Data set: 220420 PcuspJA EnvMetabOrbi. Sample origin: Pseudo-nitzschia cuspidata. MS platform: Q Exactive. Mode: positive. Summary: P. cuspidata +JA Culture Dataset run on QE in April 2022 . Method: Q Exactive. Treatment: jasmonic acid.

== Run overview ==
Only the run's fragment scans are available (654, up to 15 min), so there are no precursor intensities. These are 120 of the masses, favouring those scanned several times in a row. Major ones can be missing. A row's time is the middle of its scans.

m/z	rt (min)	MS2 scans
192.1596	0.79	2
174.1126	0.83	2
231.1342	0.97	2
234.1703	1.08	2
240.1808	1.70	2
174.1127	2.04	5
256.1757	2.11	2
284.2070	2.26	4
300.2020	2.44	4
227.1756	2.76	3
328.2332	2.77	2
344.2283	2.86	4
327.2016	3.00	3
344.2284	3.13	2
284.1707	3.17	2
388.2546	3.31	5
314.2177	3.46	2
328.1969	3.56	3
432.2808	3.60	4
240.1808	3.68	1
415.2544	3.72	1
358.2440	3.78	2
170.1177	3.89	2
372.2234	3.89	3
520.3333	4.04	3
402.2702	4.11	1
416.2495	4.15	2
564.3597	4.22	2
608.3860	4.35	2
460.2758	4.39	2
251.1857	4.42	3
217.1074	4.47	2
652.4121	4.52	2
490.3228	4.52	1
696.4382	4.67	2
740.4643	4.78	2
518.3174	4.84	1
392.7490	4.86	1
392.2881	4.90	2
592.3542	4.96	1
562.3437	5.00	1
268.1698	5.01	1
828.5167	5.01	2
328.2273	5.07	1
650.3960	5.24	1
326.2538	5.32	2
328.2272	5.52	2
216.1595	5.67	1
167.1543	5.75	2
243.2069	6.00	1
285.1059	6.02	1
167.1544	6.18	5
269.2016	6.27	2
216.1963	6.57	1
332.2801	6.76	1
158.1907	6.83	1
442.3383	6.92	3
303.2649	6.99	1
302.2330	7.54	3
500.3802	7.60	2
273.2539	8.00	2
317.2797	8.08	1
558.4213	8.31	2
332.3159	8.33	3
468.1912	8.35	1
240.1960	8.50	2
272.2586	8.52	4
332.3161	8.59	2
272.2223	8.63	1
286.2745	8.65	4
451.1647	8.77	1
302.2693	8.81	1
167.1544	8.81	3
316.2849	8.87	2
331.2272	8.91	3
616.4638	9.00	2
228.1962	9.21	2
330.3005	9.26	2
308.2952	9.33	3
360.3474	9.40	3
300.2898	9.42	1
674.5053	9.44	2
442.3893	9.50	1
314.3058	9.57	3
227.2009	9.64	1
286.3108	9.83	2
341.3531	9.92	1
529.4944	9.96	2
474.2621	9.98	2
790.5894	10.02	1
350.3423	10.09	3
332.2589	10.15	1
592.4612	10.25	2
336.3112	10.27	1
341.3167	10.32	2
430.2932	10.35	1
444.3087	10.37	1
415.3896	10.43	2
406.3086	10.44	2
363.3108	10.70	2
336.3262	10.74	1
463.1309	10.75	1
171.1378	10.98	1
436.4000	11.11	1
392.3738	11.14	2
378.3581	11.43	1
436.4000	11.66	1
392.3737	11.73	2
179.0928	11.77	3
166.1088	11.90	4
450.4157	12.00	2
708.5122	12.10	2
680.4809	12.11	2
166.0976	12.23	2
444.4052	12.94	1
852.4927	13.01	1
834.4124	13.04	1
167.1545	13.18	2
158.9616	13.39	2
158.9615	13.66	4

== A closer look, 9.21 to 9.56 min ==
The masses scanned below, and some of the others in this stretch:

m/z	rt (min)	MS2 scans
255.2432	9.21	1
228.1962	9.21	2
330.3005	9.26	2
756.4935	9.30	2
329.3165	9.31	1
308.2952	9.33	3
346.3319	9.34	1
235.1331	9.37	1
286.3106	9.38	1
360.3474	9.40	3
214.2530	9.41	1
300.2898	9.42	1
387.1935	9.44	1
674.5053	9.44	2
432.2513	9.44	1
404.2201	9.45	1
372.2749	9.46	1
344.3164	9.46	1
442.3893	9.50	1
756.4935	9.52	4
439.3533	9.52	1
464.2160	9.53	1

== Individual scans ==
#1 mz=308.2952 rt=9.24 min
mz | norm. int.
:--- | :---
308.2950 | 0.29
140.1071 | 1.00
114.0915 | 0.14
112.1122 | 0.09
Composition C20H38NO+; not identified further.
Peaks: 112.1122 = C7H14N+; 114.0915 = C6H12NO+; 140.1071 = C8H14NO+; 308.2950 = precursor

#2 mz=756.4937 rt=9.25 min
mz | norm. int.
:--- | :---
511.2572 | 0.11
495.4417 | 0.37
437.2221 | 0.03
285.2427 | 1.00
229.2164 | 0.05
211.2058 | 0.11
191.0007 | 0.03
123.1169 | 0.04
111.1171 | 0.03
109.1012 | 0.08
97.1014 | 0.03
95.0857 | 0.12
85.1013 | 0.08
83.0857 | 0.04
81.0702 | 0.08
sulfoquinovosyldiacylglycerol; SQDG 14:0_14:0; C37H70O12S; [M+NH4]+.
Peaks: 81.0702 = C6H9+; 85.1013 = C6H13+; 95.0857 = C7H11+; 109.1012 = C8H13+; 123.1169 = C9H15+; 211.2058 = C14H27O+; 229.2164 = C14H29O2+; 285.2427 = C17H33O3+; 495.4417 = C31H59O4+; 511.2572 = C23H43O10S+

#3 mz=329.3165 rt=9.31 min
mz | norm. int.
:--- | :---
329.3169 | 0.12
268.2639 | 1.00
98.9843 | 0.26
Likely N,N-dimethyl-3-(tetradecanoylamino)propan-1-amine oxide, CCCCCCCCCCCCCC(=O)NCCC[N+](C)(C)[O-] or a close isomer (C19H40N2O2, [M+H]+). Likely class: Fatty Acyls.
Peaks: 268.2639 = C17H34NO+ (C2H7NO lost); 329.3169 = precursor

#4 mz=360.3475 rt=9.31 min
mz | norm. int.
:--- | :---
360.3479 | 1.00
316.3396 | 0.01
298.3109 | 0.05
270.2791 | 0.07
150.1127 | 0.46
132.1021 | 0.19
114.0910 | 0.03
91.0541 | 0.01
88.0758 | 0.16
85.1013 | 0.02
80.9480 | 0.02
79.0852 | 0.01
Best ion formula, uncertain: C21H46NO3+.
Peaks: 85.1013 = C6H13+; 88.0758 = C4H10NO+; 114.0910 = C6H12NO+; 132.1021 = C6H14NO2+; 150.1127 = C6H16NO3+; 270.2791 = C17H36NO+ (C4H10O2 lost); 298.3109 = C19H40NO+ (C2H6O2 lost); 360.3479 = precursor

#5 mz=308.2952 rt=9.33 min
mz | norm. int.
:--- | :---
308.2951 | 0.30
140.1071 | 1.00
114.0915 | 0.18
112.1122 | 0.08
Composition C20H38NO+; not identified further.
Peaks: 112.1122 = C7H14N+; 114.0915 = C6H12NO+; 140.1071 = C8H14NO+; 308.2951 = precursor

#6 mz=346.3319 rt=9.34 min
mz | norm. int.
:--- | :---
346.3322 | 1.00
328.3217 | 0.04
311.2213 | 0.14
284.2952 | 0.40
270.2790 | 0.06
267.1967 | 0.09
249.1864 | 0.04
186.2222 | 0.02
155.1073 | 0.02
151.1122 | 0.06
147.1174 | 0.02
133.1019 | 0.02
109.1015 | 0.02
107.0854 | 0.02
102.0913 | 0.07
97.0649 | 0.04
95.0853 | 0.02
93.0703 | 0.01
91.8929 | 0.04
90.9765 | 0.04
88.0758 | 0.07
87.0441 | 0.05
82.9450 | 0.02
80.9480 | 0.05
C20H44NO3+; most likely C20H43NO3 as [M+H]+. No structure assigned.
Peaks: 87.0441 = C4H7O2+; 88.0758 = C4H10NO+; 95.0853 = C7H11+; 97.0649 = C6H9O+; 102.0913 = C5H12NO+; 107.0854 = C8H11+; 109.1015 = C8H13+; 133.1019 = C10H13+; 147.1174 = C11H15+; 151.1122 = C10H15O+; 155.1073 = C9H15O2+; 186.2222 = C12H28N+; 270.2790 = C17H36NO+ (C3H8O2 lost); 284.2952 = C18H38NO+ (C2H6O2 lost); 328.3217 = C20H42NO2+ (H2O lost); 346.3322 = precursor

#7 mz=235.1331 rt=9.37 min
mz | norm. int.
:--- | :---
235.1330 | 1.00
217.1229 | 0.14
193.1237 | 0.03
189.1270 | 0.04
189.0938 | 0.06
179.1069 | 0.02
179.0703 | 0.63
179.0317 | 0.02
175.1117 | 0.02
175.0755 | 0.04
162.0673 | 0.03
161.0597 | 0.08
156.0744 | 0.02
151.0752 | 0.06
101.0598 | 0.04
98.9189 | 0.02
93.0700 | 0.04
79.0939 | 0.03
Composition C14H19O3+; not identified further.
Peaks: 93.0700 = C7H9+; 101.0598 = C5H9O2+; 151.0752 = C9H11O2+ (C5H8O lost); 161.0597 = C10H9O2+ (C4H10O lost); 175.0755 = C11H11O2+ (C3H8O lost); 179.0703 = C10H11O3+ (C4H8 lost); 189.1270 = C13H17O+ (CH2O2 lost); 217.1229 = C14H17O2+ (H2O lost); 235.1330 = precursor

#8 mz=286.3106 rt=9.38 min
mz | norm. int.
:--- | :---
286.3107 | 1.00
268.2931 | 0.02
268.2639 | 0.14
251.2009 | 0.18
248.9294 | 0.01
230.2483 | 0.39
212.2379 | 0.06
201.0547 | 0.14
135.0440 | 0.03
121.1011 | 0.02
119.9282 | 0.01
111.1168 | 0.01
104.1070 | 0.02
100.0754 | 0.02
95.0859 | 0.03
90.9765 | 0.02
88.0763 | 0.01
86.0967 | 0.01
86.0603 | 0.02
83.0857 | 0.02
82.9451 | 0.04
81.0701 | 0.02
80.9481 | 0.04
C18H40NO+; most likely C18H39NO as [M+H]+. No structure assigned.

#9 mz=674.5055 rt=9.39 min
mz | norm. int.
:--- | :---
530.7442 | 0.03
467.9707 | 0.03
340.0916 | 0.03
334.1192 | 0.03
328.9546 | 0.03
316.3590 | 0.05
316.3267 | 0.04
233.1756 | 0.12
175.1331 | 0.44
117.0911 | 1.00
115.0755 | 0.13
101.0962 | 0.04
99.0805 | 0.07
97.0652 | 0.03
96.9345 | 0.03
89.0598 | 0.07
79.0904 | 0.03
[M+NH4]+ of C33H68O12; best candidate, uncertain: PPG (11), CC(O)COC(C)COC(C)COC(C)COC(C)COC(C)COC(C)COC(C)COC(C)COC(C)COC(C)CO. Likely class: Organooxygen compounds.
Structure candidates for C33H68O12 [M+NH4]+, most likely first: 70% PPG (11), CC(O)COC(C)COC(C)COC(C)COC(C)COC(C)COC(C)COC(C)COC(C)COC(C)COC(C)CO; 30% something else
Peaks: 89.0598 = C4H9O2+; 99.0805 = C6H11O+; 115.0755 = C6H11O2+; 117.0911 = C6H13O2+; 175.1331 = C9H19O3+; 233.1756 = C12H25O4+

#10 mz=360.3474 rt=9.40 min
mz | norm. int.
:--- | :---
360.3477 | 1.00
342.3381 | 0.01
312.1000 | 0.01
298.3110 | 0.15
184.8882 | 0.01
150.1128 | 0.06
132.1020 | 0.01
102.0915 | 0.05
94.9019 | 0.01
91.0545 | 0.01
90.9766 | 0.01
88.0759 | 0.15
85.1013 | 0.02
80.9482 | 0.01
C21H46NO3+; most likely C21H45NO3 as [M+H]+. No structure assigned. Likely class: Organonitrogen compounds.
Structure candidates for C21H45NO3 [M+H]+, most likely first: 22% CCCCCCCCCCCCCCCN(CCO)CCOCCO (in silico); 78% something else
Peaks: 85.1013 = C6H13+; 88.0759 = C4H10NO+; 91.0545 = C7H7+; 102.0915 = C5H12NO+; 132.1020 = C6H14NO2+; 150.1128 = C6H16NO3+; 298.3110 = C19H40NO+ (C2H6O2 lost); 360.3477 = precursor

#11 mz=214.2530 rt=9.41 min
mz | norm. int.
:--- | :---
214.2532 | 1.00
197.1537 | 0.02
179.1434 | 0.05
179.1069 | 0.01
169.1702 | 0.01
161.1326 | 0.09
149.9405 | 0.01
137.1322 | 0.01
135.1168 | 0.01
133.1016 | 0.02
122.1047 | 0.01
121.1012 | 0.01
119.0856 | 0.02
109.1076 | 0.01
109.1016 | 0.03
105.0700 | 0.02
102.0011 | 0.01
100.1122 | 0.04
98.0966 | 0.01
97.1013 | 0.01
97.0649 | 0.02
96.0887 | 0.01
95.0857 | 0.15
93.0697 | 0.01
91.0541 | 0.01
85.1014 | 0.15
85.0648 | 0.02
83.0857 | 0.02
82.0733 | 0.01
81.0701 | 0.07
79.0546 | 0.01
C14H32N+; most likely C14H31N as [M+H]+. No structure assigned.

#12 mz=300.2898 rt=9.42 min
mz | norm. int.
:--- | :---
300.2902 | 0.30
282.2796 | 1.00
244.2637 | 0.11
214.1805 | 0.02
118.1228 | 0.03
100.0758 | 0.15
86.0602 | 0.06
A weak lead: SPB 18:1;O2, C18H37NO2, [M+H]+.
Peaks: 86.0602 = C4H8NO+; 100.0758 = C5H10NO+; 244.2637 = C15H34NO+ (C3H4O lost); 282.2796 = C18H36NO+ (H2O lost); 300.2902 = precursor

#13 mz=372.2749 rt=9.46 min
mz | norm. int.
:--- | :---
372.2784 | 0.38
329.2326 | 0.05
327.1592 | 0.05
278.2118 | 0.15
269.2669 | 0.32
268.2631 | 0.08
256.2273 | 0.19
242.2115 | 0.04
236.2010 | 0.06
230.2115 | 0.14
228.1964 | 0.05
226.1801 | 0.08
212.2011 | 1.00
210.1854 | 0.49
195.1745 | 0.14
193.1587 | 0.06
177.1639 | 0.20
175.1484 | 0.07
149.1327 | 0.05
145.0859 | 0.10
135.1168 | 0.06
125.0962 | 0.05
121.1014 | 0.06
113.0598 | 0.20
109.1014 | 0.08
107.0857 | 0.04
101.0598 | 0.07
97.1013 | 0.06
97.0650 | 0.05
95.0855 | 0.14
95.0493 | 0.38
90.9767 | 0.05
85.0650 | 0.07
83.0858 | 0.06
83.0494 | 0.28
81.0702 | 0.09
Composition C20H38NO5+; not identified further.
Peaks: 81.0702 = C6H9+; 83.0494 = C5H7O+; 83.0858 = C6H11+; 85.0650 = C5H9O+; 95.0493 = C6H7O+; 95.0855 = C7H11+; 97.0650 = C6H9O+; 97.1013 = C7H13+; 101.0598 = C5H9O2+; 107.0857 = C8H11+; 109.1014 = C8H13+; 113.0598 = C6H9O2+; 121.1014 = C9H13+; 125.0962 = C8H13O+; 135.1168 = C10H15+; 145.0859 = C7H13O3+; 149.1327 = C11H17+; 175.1484 = C13H19+; 177.1639 = C13H21+; 193.1587 = C13H21O+; 195.1745 = C13H23O+; 210.1854 = C13H24NO+; 212.2011 = C13H26NO+; 226.1801 = C13H24NO2+; 228.1964 = C13H26NO2+; 230.2115 = C13H28NO2+; 236.2010 = C15H26NO+; 242.2115 = C14H28NO2+; 256.2273 = C15H30NO2+; 268.2631 = C17H34NO+; 278.2118 = C17H28NO2+; 329.2326 = C18H33O5+ (C2H5N lost); 372.2784 = precursor

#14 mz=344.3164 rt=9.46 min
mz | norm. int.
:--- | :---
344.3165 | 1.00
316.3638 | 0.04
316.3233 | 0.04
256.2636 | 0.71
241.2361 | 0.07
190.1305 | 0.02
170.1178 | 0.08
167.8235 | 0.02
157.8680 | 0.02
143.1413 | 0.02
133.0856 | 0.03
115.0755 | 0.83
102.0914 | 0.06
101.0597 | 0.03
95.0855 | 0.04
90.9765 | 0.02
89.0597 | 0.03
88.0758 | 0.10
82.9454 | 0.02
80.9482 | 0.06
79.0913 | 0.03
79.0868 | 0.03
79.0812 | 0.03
C20H42NO3+; most likely C20H41NO3 as [M+H]+. No structure assigned.
Peaks: 88.0758 = C4H10NO+; 95.0855 = C7H11+; 102.0914 = C5H12NO+; 115.0755 = C6H11O2+; 170.1178 = C9H16NO2+; 256.2636 = C16H34NO+ (C4H8O2 lost); 344.3165 = precursor

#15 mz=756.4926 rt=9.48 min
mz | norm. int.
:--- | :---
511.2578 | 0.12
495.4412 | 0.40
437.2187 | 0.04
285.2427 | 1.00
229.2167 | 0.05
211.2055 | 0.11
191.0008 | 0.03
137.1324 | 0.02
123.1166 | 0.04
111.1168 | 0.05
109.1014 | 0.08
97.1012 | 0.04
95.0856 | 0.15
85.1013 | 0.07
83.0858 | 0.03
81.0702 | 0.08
sulfoquinovosyldiacylglycerol; SQDG 14:0_14:0; C37H70O12S; [M+NH4]+. Branching and the place of the chain on the backbone are not determined.
Peaks: 81.0702 = C6H9+; 85.1013 = C6H13+; 95.0856 = C7H11+; 97.1012 = C7H13+; 109.1014 = C8H13+; 111.1168 = C8H15+; 211.2055 = C14H27O+; 229.2167 = C14H29O2+; 285.2427 = C17H33O3+; 495.4412 = C31H59O4+; 511.2578 = C23H43O10S+

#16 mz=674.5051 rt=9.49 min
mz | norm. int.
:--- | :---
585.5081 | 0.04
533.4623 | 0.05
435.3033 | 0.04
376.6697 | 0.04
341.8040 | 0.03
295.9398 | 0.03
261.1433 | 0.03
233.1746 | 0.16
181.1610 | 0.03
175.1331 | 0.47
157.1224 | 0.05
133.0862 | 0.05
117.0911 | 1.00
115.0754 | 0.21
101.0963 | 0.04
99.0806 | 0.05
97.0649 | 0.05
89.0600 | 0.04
[M+NH4]+ of C33H68O12; best candidate, uncertain: PPG (11), CC(O)COC(C)COC(C)COC(C)COC(C)COC(C)COC(C)COC(C)COC(C)COC(C)COC(C)CO. Likely class: Organooxygen compounds.
Structure candidates for C33H68O12 [M+NH4]+, most likely first: 70% PPG (11), CC(O)COC(C)COC(C)COC(C)COC(C)COC(C)COC(C)COC(C)COC(C)COC(C)COC(C)CO; 30% something else
Peaks: 89.0600 = C4H9O2+; 97.0649 = C6H9O+; 99.0806 = C6H11O+; 115.0754 = C6H11O2+; 117.0911 = C6H13O2+; 133.0862 = C6H13O3+; 157.1224 = C9H17O2+; 175.1331 = C9H19O3+; 233.1746 = C12H25O4+

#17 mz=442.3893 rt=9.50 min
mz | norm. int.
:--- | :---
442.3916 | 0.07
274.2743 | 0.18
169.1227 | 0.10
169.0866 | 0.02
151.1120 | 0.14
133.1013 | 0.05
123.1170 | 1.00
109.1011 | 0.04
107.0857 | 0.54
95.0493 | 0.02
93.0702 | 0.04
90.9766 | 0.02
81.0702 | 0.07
Best ion formula, uncertain: C26H52NO4+.
Peaks: 81.0702 = C6H9+; 93.0702 = C7H9+; 107.0857 = C8H11+; 109.1011 = C8H13+; 123.1170 = C9H15+; 133.1013 = C10H13+; 151.1120 = C10H15O+; 169.1227 = C10H17O2+; 274.2743 = C16H36NO2+; 442.3916 = precursor

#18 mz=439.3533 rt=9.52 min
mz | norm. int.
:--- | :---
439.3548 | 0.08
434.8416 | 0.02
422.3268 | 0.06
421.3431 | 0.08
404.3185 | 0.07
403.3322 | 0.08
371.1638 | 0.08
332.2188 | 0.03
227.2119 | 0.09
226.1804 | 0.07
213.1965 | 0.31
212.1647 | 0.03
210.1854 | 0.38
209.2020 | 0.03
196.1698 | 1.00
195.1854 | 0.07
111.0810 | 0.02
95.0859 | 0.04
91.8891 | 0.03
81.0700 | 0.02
Composition C25H47N2O4+; not identified further.
Peaks: 95.0859 = C7H11+; 195.1854 = C12H23N2+; 196.1698 = C12H22NO+; 210.1854 = C13H24NO+; 213.1965 = C12H25N2O+; 226.1804 = C13H24NO2+; 227.2119 = C13H27N2O+; 403.3322 = C25H43N2O2+ (2 H2O lost); 421.3431 = C25H45N2O3+ (H2O lost); 422.3268 = C25H44NO4+ (NH3 lost); 439.3548 = precursor

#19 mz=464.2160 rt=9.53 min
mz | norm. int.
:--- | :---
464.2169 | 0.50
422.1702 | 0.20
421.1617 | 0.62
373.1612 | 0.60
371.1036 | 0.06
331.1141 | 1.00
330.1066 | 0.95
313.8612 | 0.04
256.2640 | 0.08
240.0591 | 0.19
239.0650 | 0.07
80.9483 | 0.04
C30H30N3S+; most likely C30H29N3S as [M+H]+. No structure assigned.
Peaks: 240.0591 = C13H10N3S+; 330.1066 = C20H16N3S+; 331.1141 = C20H17N3S+•; 373.1612 = C23H23N3S+•; 421.1617 = C27H23N3S+•; 422.1702 = C27H24N3S+ (C3H6 lost); 464.2169 = precursor

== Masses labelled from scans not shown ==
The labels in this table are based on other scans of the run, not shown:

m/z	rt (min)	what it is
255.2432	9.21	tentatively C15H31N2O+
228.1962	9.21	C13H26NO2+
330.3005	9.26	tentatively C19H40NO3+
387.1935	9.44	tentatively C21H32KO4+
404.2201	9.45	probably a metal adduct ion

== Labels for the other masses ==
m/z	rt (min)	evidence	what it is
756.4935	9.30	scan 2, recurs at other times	SQDG 14:0_14:0, C37H70O12S [M+NH4]+ (perhaps background, or a peak's tail)
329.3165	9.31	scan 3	likely N,N-dimethyl-3-(tetradecanoylamino)propan-1-amine oxide or an isomer, C19H40N2O2 [M+H]+, usually a lab contaminant
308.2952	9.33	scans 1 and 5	C20H38NO+
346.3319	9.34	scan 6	probably C20H43NO3 [M+H]+
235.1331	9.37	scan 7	C14H19O3+
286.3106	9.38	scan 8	probably C18H39NO [M+H]+
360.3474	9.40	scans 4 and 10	probably C21H45NO3 [M+H]+
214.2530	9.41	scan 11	probably C14H31N [M+H]+
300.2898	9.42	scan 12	tentatively SPB 18:1;O2, C18H37NO2 [M+H]+
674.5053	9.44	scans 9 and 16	tentatively PPG (11), C33H68O12 [M+NH4]+, usually a lab contaminant
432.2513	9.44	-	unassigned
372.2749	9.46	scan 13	C20H38NO5+
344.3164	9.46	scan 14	probably C20H41NO3 [M+H]+
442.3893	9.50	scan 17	tentatively C26H52NO4+
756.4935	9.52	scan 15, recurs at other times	SQDG 14:0_14:0, C37H70O12S [M+NH4]+ (perhaps background, or a peak's tail)
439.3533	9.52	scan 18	C25H47N2O4+
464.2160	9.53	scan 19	probably C30H29N3S [M+H]+